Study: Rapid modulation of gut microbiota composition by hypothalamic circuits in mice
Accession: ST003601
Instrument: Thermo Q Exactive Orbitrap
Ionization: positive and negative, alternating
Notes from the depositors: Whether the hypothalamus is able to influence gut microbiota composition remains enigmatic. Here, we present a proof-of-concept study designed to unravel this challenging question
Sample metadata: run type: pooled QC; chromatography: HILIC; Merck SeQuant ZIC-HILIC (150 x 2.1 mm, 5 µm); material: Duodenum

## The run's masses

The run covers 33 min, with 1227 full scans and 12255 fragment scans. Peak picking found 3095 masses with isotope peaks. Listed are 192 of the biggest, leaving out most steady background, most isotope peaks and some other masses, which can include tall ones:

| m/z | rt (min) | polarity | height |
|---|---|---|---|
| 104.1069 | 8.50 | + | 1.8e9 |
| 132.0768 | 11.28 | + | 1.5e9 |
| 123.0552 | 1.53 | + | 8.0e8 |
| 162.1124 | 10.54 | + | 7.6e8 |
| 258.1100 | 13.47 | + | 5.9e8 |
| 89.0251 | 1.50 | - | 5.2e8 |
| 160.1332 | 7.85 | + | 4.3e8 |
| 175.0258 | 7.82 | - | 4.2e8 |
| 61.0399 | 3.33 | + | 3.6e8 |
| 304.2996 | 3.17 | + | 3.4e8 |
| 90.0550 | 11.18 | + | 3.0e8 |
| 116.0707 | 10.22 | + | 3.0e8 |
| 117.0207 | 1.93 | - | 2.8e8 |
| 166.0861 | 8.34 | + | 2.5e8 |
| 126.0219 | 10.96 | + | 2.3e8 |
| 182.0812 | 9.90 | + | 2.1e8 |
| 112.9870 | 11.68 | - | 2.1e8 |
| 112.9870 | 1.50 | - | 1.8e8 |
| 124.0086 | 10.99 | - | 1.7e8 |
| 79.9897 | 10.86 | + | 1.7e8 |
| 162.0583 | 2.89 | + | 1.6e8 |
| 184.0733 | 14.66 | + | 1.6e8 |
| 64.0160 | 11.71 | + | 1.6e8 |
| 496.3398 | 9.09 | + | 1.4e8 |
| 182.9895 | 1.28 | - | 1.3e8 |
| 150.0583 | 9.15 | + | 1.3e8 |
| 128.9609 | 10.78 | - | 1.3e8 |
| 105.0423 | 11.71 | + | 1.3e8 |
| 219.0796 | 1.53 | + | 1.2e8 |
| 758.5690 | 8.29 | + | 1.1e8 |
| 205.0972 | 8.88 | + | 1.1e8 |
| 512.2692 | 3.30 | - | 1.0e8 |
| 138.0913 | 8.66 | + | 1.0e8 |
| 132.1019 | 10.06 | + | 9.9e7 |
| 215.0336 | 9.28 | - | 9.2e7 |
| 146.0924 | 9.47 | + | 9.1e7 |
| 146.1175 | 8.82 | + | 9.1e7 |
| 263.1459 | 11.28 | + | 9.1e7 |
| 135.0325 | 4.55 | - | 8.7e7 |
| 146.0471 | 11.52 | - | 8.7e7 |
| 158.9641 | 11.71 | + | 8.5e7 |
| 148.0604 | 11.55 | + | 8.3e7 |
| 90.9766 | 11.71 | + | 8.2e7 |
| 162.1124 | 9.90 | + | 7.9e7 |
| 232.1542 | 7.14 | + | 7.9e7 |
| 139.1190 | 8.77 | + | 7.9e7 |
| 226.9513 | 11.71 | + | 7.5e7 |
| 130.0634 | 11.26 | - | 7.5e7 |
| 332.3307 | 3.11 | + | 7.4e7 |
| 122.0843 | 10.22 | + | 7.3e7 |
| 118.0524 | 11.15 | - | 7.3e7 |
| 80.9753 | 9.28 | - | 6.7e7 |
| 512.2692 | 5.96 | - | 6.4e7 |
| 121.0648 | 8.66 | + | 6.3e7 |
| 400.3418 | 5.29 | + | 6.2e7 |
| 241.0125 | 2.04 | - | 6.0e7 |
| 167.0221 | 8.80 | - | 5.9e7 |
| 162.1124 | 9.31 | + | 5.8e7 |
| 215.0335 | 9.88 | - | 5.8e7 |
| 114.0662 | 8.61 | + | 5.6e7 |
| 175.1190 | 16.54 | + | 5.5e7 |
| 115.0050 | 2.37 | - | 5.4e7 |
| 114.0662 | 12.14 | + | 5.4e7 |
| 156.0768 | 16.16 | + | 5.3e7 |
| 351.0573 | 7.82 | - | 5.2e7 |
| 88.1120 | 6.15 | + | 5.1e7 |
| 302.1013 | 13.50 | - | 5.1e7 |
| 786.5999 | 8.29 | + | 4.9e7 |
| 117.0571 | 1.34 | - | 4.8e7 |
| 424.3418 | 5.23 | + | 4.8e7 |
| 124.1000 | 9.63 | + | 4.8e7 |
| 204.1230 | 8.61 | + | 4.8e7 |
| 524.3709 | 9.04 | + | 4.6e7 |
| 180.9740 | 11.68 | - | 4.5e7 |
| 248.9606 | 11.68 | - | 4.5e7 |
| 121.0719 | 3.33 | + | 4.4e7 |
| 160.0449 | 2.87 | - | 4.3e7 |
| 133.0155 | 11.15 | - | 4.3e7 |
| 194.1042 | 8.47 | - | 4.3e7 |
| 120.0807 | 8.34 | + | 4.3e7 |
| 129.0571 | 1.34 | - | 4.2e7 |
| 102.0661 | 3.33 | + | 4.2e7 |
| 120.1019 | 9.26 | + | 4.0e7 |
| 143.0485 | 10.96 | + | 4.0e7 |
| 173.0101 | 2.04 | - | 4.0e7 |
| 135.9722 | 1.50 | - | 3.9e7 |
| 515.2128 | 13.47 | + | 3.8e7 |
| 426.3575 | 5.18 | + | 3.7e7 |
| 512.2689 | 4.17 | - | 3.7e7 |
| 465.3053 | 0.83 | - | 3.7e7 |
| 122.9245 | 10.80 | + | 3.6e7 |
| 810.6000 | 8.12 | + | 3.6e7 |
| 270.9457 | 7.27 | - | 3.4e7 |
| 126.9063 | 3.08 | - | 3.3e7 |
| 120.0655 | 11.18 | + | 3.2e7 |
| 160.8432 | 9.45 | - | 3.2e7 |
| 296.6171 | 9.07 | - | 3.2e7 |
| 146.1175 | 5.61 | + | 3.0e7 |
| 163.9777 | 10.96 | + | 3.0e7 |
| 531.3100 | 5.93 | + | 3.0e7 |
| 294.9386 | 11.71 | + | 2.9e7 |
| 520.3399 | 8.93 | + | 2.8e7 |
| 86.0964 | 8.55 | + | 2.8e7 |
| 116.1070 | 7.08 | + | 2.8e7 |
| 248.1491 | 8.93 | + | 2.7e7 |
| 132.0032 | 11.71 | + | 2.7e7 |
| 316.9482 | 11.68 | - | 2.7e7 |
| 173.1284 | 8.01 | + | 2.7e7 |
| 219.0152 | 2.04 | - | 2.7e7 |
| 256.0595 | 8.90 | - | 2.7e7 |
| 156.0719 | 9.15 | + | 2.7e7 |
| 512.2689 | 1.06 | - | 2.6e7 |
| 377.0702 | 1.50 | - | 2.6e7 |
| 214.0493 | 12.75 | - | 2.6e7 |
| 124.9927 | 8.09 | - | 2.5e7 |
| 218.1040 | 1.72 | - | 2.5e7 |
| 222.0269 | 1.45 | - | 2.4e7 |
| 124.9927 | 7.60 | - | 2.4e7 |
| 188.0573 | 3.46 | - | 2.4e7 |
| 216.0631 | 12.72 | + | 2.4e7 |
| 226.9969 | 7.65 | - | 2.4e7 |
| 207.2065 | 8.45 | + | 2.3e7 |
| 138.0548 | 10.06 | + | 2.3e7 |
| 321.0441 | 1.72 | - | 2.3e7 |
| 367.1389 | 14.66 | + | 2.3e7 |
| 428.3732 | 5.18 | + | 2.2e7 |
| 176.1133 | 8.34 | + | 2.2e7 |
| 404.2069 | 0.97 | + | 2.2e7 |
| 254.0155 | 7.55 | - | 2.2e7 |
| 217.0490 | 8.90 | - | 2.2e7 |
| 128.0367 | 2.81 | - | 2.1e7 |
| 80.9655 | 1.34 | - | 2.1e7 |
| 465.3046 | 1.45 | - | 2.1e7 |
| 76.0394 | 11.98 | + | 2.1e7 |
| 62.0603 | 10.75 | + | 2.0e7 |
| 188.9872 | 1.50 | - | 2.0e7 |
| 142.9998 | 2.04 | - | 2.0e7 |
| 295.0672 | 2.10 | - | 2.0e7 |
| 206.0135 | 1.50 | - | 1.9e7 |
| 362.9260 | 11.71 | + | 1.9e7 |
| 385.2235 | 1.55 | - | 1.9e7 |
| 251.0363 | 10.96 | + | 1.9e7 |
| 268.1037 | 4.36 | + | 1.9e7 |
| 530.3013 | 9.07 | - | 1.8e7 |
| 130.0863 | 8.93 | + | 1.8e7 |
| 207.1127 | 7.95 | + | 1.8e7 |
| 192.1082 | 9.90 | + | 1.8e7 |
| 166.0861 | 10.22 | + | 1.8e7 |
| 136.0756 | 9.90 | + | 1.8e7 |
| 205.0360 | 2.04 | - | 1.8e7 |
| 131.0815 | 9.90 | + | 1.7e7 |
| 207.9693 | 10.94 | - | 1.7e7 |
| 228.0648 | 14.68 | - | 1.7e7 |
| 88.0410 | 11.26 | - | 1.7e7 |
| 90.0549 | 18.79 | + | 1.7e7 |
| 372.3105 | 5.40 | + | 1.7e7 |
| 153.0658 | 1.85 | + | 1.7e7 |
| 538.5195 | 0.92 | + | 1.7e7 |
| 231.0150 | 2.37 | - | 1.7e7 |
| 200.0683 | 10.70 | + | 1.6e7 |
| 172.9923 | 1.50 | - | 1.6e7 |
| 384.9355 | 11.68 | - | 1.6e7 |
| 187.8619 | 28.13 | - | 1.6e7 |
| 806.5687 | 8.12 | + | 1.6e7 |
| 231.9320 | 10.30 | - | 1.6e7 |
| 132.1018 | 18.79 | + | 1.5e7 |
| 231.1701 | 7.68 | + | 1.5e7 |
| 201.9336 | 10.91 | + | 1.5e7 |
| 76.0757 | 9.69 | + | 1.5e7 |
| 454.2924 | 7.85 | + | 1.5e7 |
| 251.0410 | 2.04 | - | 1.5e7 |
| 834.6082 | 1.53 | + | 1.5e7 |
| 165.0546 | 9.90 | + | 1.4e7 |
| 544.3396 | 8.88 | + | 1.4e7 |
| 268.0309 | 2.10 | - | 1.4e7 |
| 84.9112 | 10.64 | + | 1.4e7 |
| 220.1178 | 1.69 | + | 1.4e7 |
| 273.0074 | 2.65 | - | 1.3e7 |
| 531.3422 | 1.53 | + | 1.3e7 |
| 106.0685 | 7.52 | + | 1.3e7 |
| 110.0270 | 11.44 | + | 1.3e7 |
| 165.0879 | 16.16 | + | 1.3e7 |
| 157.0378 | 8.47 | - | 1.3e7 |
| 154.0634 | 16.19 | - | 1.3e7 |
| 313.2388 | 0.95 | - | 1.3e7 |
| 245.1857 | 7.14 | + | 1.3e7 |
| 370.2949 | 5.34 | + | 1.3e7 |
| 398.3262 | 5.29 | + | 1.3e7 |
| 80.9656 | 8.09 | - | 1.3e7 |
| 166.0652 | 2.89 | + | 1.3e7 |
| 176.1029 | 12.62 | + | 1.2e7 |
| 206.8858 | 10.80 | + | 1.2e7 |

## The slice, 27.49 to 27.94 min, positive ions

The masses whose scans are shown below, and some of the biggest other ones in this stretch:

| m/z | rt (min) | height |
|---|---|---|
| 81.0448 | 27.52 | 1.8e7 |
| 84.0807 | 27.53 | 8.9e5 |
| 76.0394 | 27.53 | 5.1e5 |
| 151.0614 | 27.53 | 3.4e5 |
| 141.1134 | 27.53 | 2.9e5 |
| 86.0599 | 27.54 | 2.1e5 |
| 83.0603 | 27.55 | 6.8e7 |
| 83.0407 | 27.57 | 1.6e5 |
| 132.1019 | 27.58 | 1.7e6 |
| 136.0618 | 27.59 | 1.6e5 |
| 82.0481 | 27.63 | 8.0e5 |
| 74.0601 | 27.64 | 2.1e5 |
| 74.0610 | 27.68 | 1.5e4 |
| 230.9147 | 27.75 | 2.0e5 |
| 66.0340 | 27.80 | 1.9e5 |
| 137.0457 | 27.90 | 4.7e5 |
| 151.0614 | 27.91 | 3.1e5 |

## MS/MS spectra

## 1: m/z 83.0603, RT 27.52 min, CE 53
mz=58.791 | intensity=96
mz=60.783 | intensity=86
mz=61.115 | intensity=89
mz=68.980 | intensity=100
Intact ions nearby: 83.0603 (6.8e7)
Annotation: Ion formula C4H7N2+; adduct and structure open. This scan alone may not settle the call. Some main peaks are unassigned, so the spectrum may be mixed.

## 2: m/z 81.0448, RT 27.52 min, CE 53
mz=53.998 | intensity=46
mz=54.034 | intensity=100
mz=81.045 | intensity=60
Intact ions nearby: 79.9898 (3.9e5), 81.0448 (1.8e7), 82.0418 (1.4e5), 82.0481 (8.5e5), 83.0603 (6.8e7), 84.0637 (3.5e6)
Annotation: C4H5N2+; most likely C4H4N2 as [M+H]+. No structure assigned. (p = 0.88).
Peak assignments: 54.034 C3H4N+ (HCN lost) | 81.045 precursor
Possible structures for C4H4N2 [M+H]+ (probability): Pyrimidine, c1cncnc1 0.29 | Pyridazine, c1ccnnc1 0.07 | Pyrazine, c1cnccn1 0.07 | other 0.57

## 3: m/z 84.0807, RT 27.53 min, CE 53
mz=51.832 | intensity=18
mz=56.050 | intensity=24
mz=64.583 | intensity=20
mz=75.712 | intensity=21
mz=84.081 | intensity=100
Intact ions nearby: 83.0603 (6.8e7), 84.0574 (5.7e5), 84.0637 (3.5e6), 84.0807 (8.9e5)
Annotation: Ion formula C5H10N+; adduct and structure open. This scan alone may not settle the call. The spectrum may be mixed.

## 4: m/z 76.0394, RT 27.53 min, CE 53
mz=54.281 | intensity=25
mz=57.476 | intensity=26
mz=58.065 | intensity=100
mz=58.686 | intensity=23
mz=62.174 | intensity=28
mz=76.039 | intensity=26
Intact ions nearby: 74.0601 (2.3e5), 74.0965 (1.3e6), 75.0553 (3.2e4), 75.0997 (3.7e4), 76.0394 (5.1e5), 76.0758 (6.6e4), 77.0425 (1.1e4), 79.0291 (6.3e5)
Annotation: Tentative composition C2H6NO2+. This scan alone may not settle the call. Some main peaks are unassigned, so the spectrum may be mixed.

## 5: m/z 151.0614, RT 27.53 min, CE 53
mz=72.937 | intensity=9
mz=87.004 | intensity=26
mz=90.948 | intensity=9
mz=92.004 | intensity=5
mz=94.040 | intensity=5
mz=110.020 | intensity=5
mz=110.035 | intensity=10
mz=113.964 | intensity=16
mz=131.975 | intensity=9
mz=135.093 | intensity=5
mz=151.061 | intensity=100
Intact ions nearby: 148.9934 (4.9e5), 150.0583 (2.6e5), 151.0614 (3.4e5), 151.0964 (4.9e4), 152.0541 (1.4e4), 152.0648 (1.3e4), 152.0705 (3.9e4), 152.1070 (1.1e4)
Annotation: Ion formula C6H7N4O+; adduct and structure open. This scan alone may not settle the call.

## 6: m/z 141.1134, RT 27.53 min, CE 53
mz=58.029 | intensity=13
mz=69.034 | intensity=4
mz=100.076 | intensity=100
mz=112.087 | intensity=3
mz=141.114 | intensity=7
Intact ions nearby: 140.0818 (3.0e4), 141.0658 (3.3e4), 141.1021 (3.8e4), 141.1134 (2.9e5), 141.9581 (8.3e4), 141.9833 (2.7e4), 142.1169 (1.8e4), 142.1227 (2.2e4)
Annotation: Tentative composition C6H13N4+.

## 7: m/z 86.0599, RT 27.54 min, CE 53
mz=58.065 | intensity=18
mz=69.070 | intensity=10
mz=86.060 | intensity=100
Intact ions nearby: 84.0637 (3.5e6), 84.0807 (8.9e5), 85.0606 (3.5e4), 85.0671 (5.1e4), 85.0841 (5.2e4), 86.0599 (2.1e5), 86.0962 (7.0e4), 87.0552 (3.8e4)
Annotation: C4H8NO+; most likely C4H7NO as [M+H]+. No structure assigned. (p = 0.86).
Peak assignments: 58.065 C3H8N+ (CO lost) | 86.060 precursor
Possible structures for C4H7NO [M+H]+ (probability): 2-Pyrrolidinone, OC1=NCCC1 0.07 | 1-(aziridin-1-yl)ethanone, CC(=O)N1CC1 0.04 | Methacrylamide, C=C(C)C(N)=O 0.03 | cyclopropanecarboxamide, NC(=O)C1CC1 0.03 | other 0.83

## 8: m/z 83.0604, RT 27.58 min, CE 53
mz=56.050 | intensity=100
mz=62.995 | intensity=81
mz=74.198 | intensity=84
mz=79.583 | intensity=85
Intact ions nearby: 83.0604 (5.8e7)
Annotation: Ion formula C4H7N2+; adduct and structure open. This scan alone may not settle the call. Some main peaks are unassigned, so the spectrum may be mixed.

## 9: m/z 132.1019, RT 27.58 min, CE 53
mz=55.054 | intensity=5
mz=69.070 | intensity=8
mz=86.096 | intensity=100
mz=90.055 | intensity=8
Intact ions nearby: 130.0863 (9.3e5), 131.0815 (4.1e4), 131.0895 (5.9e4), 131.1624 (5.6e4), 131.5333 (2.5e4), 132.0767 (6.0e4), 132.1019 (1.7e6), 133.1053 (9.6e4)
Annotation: [M+H]+ of C6H13NO2; a weak lead is Leucine, CC(C)CC(N)C(=O)O or something close to it. (p = 0.55). Class: Carboxylic acids and derivatives.
Peak assignments: 55.054 C4H7+ (C2H7NO2 lost) | 69.070 C5H9+ (CH5NO2 lost) | 86.096 C5H12N+ (CH2O2 lost) | 90.055 C3H8NO2+ (C3H6 lost)
Possible structures for C6H13NO2 [M+H]+ (probability): Leucine, CC(C)CC(N)C(=O)O 0.39 | Isoleucine, CCC(C)C(N)C(=O)O 0.10 | other 0.51

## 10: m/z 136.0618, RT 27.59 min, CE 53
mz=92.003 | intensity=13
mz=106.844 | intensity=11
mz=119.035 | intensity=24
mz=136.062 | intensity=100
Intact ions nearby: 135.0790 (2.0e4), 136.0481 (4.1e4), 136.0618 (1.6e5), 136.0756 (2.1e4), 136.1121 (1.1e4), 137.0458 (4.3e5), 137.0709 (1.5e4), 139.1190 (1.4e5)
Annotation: Ion formula C5H6N5+; adduct and structure open.

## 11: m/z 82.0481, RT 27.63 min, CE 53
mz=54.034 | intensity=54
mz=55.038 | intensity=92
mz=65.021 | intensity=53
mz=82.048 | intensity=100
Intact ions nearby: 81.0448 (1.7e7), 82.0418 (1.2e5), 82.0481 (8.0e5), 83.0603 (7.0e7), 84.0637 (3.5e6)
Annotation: Ion formula C4H5N2+; adduct and structure open. What was isolated is the M+1 isotope of that ion.

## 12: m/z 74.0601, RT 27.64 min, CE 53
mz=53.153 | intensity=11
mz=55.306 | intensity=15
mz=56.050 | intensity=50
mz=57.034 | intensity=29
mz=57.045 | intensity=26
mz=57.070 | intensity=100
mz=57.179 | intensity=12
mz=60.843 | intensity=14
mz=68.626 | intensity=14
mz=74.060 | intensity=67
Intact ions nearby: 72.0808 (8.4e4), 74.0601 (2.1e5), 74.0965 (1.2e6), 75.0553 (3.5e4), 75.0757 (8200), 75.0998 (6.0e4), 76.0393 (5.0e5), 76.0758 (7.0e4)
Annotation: C3H8NO+; most likely C3H7NO as [M+H]+. No structure assigned. The spectrum may be mixed.

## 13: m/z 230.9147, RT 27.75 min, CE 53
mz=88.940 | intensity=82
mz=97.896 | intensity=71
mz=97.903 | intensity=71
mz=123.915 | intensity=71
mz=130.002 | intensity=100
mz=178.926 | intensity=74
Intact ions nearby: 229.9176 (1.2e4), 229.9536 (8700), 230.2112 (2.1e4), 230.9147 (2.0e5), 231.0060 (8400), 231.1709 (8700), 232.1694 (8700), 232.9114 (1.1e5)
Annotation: Likely inorganic or metal-containing ion. (p = 0.65)

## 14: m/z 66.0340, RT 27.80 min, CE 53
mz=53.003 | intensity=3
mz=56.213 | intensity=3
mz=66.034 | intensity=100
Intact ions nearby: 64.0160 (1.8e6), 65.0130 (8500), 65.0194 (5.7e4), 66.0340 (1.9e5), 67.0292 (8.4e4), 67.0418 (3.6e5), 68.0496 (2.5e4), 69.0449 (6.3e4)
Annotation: Tentative composition C4H4N+. This ion alone may not settle the call.

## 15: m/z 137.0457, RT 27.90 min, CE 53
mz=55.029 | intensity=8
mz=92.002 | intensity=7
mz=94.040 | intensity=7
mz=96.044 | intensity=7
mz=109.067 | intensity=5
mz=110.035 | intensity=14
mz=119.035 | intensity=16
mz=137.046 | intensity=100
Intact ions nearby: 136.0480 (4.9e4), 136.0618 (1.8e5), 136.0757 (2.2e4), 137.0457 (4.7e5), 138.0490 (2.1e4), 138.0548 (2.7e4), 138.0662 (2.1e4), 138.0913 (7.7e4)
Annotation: Likely Hypoxanthine, Oc1ncnc2nc[nH]c12 (C5H4N4O, [M+H]+). (p = 0.78). Class: Imidazopyrimidines.
Peak assignments: 55.029 C2H3N2+ (C3H2N2O lost) | 94.040 C4H4N3+ (HNCO lost) | 110.035 C4H4N3O+ (HCN lost) | 119.035 C5H3N4+ (H2O lost) | 137.046 precursor
Possible structures for C5H4N4O [M+H]+ (probability): Hypoxanthine, Oc1ncnc2nc[nH]c12 0.78 | Allopurinol, Oc1ncnc2n[nH]cc12 0.05 | other 0.17

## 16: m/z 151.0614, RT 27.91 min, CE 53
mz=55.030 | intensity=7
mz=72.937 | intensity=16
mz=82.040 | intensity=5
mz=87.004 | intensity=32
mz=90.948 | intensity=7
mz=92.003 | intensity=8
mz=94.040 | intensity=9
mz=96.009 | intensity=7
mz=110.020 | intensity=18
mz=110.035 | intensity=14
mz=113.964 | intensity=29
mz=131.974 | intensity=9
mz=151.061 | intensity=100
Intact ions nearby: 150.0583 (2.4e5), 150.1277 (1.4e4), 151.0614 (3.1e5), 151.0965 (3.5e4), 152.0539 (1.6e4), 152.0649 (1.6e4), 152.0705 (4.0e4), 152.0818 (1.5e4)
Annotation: Ion formula C6H7N4O+; adduct and structure open. This scan alone may not settle the call.

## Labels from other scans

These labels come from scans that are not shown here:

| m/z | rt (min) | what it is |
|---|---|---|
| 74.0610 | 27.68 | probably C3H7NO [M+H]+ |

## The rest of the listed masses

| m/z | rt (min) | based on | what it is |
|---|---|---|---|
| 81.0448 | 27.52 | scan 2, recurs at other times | probably C4H4N2 [M+H]+ (perhaps background, or a peak's tail) |
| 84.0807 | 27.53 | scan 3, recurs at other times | probably C5H10N+ (the spectrum may be mixed) (perhaps background, or a peak's tail) |
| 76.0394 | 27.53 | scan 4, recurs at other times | tentatively C2H6NO2+ (the spectrum may be mixed) (perhaps background, or a peak's tail) |
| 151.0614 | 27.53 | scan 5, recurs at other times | probably C6H7N4O+ (perhaps background, or a peak's tail) |
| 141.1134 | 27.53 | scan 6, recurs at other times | tentatively C6H13N4+ (perhaps background, or a peak's tail) |
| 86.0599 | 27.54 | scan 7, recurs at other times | probably C4H7NO [M+H]+ (perhaps background, or a peak's tail) |
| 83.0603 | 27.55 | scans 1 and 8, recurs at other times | probably C4H7N2+ (the spectrum may be mixed) (perhaps background, or a peak's tail) |
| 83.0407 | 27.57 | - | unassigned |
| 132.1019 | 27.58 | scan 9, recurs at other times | tentatively Leucine or an isomer, C6H13NO2 [M+H]+ (perhaps background, or a peak's tail) |
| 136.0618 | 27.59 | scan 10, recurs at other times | probably C5H6N5+ (perhaps background, or a peak's tail) |
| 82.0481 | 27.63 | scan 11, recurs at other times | perhaps an isotope peak of C4H5N2+ (perhaps background, or a peak's tail) |
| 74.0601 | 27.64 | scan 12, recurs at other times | probably C3H7NO [M+H]+ (the spectrum may be mixed) (perhaps background, or a peak's tail) |
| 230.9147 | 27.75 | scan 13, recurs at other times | probably an inorganic or metal-containing ion (perhaps background, or a peak's tail) |
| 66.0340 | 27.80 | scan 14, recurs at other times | tentatively C4H4N+ (perhaps background, or a peak's tail) |
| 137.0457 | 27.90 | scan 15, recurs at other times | likely Hypoxanthine, C5H4N4O [M+H]+ (perhaps background, or a peak's tail) |
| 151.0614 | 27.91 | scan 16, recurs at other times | probably C6H7N4O+ (perhaps background, or a peak's tail) |